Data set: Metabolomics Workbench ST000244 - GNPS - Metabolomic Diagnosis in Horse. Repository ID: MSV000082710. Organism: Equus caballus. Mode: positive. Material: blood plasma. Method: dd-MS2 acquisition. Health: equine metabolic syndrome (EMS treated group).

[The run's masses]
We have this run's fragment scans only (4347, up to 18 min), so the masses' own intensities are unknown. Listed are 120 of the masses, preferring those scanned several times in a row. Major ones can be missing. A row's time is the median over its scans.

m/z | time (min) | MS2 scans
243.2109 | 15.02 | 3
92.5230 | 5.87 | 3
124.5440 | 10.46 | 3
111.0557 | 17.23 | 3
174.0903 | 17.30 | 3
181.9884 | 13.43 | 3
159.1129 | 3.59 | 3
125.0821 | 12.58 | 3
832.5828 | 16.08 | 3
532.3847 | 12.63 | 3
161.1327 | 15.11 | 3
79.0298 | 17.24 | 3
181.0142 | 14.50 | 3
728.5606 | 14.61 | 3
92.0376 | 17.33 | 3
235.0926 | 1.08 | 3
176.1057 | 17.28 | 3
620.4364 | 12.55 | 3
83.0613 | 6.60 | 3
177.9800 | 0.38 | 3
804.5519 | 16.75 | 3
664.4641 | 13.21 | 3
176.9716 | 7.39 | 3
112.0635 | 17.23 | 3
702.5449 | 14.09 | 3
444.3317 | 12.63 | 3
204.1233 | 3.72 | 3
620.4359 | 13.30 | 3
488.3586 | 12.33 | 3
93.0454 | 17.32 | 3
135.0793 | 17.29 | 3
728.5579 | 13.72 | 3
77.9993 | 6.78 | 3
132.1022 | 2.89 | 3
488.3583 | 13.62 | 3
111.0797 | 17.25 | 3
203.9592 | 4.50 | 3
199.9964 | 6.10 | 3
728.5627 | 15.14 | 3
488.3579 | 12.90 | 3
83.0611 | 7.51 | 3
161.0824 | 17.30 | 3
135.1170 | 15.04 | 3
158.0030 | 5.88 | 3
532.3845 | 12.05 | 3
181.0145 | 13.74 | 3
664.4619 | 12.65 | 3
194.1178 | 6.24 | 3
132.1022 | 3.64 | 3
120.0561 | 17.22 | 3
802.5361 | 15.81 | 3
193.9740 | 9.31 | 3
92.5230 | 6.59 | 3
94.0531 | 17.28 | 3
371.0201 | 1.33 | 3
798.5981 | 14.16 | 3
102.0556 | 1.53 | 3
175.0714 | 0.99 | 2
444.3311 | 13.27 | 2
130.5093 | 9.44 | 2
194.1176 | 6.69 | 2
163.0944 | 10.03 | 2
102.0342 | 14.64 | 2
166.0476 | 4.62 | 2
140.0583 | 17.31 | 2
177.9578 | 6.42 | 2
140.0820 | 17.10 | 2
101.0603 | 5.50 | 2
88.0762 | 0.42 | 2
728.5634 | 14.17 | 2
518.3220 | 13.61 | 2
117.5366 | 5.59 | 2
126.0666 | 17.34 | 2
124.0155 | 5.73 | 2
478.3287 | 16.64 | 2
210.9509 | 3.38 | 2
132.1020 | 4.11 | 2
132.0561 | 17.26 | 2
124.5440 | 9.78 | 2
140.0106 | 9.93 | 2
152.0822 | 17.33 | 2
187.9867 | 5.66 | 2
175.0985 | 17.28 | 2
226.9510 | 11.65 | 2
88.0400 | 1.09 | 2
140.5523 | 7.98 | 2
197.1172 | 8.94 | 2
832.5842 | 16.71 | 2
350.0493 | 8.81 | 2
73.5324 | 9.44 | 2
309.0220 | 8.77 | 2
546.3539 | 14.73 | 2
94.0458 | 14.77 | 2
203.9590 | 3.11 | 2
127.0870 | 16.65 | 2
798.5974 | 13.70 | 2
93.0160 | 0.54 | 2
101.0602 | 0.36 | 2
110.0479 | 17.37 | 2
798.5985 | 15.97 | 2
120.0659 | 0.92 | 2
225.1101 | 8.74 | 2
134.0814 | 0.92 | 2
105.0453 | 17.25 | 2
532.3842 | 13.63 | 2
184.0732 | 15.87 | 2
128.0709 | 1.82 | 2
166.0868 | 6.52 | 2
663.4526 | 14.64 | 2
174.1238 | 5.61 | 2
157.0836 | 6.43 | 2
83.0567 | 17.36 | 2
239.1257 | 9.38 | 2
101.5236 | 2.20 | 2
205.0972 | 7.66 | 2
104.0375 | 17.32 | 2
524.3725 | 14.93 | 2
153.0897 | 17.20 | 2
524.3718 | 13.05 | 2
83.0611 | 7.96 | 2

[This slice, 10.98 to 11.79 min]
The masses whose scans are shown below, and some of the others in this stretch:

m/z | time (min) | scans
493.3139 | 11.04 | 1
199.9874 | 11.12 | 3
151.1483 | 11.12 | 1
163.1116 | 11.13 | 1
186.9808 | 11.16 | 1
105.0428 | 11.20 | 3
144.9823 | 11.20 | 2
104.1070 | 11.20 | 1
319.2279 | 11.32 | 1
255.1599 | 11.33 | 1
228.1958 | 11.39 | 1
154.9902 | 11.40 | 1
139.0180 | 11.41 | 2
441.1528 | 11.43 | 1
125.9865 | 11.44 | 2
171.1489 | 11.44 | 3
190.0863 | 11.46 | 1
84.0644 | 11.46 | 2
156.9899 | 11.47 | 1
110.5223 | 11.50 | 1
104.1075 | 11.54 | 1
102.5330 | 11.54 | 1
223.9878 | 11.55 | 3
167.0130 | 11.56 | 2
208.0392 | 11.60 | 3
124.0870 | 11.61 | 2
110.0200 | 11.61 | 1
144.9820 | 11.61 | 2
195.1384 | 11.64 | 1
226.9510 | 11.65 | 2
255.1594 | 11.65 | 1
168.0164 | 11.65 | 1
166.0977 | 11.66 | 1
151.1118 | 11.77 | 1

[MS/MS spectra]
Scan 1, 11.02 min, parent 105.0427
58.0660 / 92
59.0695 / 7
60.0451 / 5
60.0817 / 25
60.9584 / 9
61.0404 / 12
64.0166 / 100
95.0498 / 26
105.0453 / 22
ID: No formula scored well. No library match.

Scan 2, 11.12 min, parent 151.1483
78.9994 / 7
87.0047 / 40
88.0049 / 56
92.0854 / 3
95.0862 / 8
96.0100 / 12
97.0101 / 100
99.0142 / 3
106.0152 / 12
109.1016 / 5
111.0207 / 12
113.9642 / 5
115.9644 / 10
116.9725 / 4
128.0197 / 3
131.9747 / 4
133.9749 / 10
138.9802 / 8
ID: Best ion formula, uncertain: C11H19+. The call may need more than this one scan. Much of the strong signal is not assigned to this ion.

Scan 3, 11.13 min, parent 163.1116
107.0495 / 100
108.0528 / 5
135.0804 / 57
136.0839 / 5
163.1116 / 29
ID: Ion formula C11H15O+; adduct and structure open. (p = 1.00).
Peak formulas, by exact mass: 163.1116 C11H15O+ (precursor); 135.0804 C9H11O+; 107.0495 C7H7O+
Chance of each structure for C11H16O2 [M+H-H2O]+: 1-(4-ethoxyphenyl)propan-1-ol, CCOc1ccc(C(O)CC)cc1, p=0.18; something else, p=0.82

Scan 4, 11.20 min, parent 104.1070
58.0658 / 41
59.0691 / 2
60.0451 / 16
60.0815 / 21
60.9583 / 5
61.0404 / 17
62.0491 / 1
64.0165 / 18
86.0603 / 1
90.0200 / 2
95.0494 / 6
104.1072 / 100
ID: Tentatively Choline, C[N+](C)(C)CCO (C5H14NO, [M]+). (p = 0.66). Likely class: Organonitrogen compounds.
Peak formulas, by exact mass: 104.1072 C5H14NO+ (precursor); 60.0815 C3H10N+; 60.0451 C2H6NO+; 58.0658 C3H8N+
Chance of each structure for C5H14NO [M]+: Choline, C[N+](C)(C)CCO, p=0.66; something else, p=0.34

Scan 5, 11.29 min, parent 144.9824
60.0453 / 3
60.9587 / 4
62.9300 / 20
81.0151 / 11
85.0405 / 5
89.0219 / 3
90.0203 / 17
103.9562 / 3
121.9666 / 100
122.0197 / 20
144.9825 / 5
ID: Likely inorganic or metal-containing ion. (p = 0.80)

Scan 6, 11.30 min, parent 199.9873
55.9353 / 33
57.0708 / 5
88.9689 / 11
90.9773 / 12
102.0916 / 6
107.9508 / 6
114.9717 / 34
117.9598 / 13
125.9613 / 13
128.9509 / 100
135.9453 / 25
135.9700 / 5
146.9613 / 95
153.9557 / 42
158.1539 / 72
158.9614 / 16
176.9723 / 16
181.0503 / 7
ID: Likely inorganic or metal-containing ion. (p = 0.80)

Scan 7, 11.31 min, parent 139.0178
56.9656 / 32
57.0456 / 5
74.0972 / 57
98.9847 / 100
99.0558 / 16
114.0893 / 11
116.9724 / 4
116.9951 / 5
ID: Likely inorganic or metal-containing ion. (p = 0.80)

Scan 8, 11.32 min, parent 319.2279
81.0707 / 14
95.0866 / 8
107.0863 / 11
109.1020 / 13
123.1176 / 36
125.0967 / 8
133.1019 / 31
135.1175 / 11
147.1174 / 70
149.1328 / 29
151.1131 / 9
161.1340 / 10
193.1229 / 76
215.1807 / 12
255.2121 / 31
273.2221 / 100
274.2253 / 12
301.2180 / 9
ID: Ion formula C20H31O3+; adduct and structure open. (p = 1.00). Likely class: Prenol lipids.
Peak formulas, by exact mass: 301.2180 C20H29O2+; 273.2221 C19H29O+; 255.2121 C19H27+; 215.1807 C16H23+; 193.1229 C12H17O2+; 161.1340 C12H17+; 151.1131 C10H15O+; 149.1328 C11H17+; 147.1174 C11H15+; 135.1175 C10H15+; 133.1019 C10H13+; 125.0967 C8H13O+; 123.1176 C9H15+; 109.1020 C8H13+; 107.0863 C8H11+; 95.0866 C7H11+; 81.0707 C6H9+

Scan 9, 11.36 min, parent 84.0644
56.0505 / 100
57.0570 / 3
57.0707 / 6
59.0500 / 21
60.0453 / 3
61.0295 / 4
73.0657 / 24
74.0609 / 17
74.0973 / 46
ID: No formula scored well. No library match.

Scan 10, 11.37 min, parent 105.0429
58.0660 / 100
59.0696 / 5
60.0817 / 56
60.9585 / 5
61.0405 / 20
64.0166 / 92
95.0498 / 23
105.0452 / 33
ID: No formula scored well. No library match.

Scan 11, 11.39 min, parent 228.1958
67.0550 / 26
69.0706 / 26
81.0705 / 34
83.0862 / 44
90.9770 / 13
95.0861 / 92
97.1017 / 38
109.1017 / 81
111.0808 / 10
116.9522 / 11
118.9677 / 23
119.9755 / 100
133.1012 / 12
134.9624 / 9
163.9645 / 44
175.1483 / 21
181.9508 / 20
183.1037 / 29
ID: Ion formula C13H26NO2+; adduct and structure open. (p = 0.99).
Peak formulas, by exact mass: 175.1483 C13H19+; 133.1012 C10H13+; 111.0808 C7H11O+; 109.1017 C8H13+; 97.1017 C7H13+; 95.0861 C7H11+; 83.0862 C6H11+; 81.0705 C6H9+; 69.0706 C5H9+; 67.0550 C5H7+

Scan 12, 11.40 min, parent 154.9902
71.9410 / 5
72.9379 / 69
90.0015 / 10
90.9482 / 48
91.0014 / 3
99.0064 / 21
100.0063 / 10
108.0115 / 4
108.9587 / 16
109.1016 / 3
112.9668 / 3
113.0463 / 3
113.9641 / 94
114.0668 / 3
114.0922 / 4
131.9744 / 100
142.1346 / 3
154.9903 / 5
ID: Likely inorganic or metal-containing ion. (p = 0.80)

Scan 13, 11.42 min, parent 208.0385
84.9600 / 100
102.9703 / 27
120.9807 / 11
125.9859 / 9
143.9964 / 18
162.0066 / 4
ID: Likely calcium adduct ion: CaC7H10N3O2+. (p = 0.80)

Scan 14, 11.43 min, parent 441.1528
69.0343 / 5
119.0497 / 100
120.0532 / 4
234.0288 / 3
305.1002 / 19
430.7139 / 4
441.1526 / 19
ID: Small ions: 69.0343 C4H5O+. Ranked ion formulas (unconfirmed): C19H25N2O10+ 0.13. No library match.

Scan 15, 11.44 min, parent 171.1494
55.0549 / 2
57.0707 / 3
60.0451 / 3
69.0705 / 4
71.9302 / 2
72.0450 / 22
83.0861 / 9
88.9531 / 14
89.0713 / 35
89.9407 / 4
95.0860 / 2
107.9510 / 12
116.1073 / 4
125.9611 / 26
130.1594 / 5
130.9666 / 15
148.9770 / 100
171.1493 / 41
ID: Best ion formula, uncertain: C9H19N2O+. Much of the strong signal is not assigned to this ion.

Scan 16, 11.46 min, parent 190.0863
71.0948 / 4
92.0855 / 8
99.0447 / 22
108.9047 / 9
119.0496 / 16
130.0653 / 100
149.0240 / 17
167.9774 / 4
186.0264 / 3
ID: Likely formula C11H11NO2 ([M+H]+, ion C11H12NO2+). (p = 0.99).
Peak formulas, by exact mass: 130.0653 C9H8N+; 119.0496 C8H7O+; 99.0447 C5H7O2+

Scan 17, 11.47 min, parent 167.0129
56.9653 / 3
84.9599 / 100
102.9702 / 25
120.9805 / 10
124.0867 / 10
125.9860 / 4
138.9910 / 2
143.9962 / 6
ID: Likely inorganic or metal-containing ion. (p = 0.80)

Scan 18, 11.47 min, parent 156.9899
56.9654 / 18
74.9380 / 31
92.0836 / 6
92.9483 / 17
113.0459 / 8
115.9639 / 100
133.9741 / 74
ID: Likely inorganic or metal-containing ion. (p = 0.80)

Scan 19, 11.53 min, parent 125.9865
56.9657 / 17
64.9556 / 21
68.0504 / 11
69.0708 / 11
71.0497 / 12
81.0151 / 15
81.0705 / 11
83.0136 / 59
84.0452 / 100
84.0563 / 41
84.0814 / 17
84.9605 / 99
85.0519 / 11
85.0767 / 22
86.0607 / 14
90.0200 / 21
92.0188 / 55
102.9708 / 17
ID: Likely inorganic or metal-containing ion. A better scan would help confirm this. (p = 0.77)

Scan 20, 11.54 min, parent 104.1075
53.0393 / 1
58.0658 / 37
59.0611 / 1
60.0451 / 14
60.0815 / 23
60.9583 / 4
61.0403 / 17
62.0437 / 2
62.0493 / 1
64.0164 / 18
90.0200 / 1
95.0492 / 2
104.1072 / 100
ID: Tentatively Choline, C[N+](C)(C)CCO (C5H14NO, [M]+). (p = 0.66). Likely class: Organonitrogen compounds.
Peak formulas, by exact mass: 104.1072 C5H14NO+ (precursor); 60.0815 C3H10N+; 60.0451 C2H6NO+; 58.0658 C3H8N+
Chance of each structure for C5H14NO [M]+: Choline, C[N+](C)(C)CCO, p=0.66; something else, p=0.34

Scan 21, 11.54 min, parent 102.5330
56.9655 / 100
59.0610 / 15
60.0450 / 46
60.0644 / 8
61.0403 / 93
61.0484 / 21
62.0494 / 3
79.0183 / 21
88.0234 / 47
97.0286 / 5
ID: No formula scored well. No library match.

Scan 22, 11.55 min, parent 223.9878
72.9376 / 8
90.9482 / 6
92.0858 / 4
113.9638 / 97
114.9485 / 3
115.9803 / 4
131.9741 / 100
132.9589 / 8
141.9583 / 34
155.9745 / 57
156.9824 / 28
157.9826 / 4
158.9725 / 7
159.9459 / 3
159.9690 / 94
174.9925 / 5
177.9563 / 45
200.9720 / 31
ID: Likely inorganic or metal-containing ion. (p = 0.80)

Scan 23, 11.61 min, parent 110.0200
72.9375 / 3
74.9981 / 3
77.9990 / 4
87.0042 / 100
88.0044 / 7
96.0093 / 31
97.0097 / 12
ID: Likely inorganic or metal-containing ion. (p = 0.92)

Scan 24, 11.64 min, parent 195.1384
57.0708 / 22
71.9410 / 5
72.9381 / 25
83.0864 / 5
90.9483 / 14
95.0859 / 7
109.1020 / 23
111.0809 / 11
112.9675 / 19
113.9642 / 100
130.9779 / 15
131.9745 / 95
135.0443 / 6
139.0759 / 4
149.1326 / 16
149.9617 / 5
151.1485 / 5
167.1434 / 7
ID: Best ion formula, uncertain: C12H19O2+. Much of the strong signal is not assigned to this ion.

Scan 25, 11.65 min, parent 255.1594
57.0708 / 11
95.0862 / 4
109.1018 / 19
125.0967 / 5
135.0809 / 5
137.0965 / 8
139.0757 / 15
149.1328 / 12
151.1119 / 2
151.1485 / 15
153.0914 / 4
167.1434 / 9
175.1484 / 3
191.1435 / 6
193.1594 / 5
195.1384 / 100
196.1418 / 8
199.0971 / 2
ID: Likely formula C14H22O4 ([M+H]+, ion C14H23O4+). (p = 0.91).
Peak formulas, by exact mass: 195.1384 C12H19O2+; 193.1594 C13H21O+; 191.1435 C13H19O+; 167.1434 C11H19O+; 151.1485 C11H19+; 149.1328 C11H17+; 139.0757 C8H11O2+; 137.0965 C9H13O+; 135.0809 C9H11O+; 125.0967 C8H13O+; 109.1018 C8H13+; 95.0862 C7H11+; 57.0708 C4H9+

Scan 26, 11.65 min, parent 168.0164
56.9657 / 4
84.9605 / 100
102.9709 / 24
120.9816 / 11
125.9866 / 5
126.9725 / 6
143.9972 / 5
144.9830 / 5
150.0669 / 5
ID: Likely inorganic or metal-containing ion. (p = 0.80)

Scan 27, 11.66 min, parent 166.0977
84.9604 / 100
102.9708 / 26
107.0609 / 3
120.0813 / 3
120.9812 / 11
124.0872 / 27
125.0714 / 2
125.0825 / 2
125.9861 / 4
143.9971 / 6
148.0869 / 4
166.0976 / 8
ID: Best ion formula, uncertain: C8H12N3O+. The call may need more than this one scan. Much of the strong signal is not assigned to this ion.

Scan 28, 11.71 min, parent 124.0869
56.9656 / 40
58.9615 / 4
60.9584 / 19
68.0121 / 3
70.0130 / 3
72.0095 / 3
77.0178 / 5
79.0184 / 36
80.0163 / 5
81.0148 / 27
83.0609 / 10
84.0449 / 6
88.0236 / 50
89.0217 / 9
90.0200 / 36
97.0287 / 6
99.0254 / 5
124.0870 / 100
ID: Best ion formula, uncertain: C6H10N3+. Much of the strong signal is not assigned to this ion.

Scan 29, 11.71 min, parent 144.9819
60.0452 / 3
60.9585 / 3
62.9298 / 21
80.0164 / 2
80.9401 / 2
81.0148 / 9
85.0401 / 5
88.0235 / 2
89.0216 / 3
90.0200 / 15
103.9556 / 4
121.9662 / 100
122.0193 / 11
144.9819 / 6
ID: Likely inorganic or metal-containing ion. (p = 0.80)

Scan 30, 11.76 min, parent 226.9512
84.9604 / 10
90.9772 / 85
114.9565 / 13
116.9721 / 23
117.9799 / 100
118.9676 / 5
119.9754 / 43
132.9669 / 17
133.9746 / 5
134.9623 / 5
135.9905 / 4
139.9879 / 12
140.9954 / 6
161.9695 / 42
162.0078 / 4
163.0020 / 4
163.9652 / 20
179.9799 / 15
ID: Likely salt cluster ion. (p = 0.80)

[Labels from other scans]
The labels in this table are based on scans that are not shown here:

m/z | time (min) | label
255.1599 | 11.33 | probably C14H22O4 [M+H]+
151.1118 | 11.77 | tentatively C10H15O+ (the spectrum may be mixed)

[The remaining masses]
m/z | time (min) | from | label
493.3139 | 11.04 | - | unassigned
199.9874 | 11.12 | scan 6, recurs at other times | probably an inorganic or metal-containing ion (perhaps background, or a peak's tail)
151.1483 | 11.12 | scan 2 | tentatively C11H19+ (the spectrum may be mixed)
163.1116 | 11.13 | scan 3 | C11H15O+
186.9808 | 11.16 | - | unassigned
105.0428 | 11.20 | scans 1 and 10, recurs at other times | unassigned (perhaps background, or a peak's tail)
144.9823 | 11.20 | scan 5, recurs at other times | probably an inorganic or metal-containing ion (perhaps background, or a peak's tail)
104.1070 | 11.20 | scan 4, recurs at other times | tentatively Choline, C5H14NO [M]+ (perhaps background, or a peak's tail)
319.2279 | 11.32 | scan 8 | C20H31O3+
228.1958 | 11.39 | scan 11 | C13H26NO2+
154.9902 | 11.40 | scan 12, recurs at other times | probably an inorganic or metal-containing ion (perhaps background, or a peak's tail)
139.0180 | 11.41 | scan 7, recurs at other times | probably an inorganic or metal-containing ion (perhaps background, or a peak's tail)
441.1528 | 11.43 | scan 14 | unassigned
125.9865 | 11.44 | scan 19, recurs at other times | probably an inorganic or metal-containing ion (perhaps background, or a peak's tail)
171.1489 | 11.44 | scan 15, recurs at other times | tentatively C9H19N2O+ (the spectrum may be mixed) (perhaps background, or a peak's tail)
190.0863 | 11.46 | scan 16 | probably C11H11NO2 [M+H]+
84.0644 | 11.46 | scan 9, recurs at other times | unassigned (perhaps background, or a peak's tail)
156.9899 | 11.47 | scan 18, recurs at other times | probably an inorganic or metal-containing ion (perhaps background, or a peak's tail)
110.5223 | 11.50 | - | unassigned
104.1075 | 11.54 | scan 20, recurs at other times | tentatively Choline, C5H14NO [M]+ (perhaps background, or a peak's tail)
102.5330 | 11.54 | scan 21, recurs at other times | unassigned (perhaps background, or a peak's tail)
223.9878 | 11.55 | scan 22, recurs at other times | probably an inorganic or metal-containing ion (perhaps background, or a peak's tail)
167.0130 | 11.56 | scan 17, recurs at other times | probably an inorganic or metal-containing ion (perhaps background, or a peak's tail)
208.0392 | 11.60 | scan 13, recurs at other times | probably a calcium adduct ion (perhaps background, or a peak's tail)
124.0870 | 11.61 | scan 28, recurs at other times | tentatively C6H10N3+ (the spectrum may be mixed) (perhaps background, or a peak's tail)
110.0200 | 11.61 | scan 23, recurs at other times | probably an inorganic or metal-containing ion (perhaps background, or a peak's tail)
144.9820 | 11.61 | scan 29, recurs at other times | probably an inorganic or metal-containing ion (perhaps background, or a peak's tail)
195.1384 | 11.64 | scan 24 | tentatively C12H19O2+ (the spectrum may be mixed)
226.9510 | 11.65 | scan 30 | probably a salt cluster ion
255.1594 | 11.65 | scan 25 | probably C14H22O4 [M+H]+
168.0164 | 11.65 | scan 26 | probably an inorganic or metal-containing ion
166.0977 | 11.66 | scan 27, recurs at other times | tentatively C8H12N3O+ (the spectrum may be mixed) (perhaps background, or a peak's tail)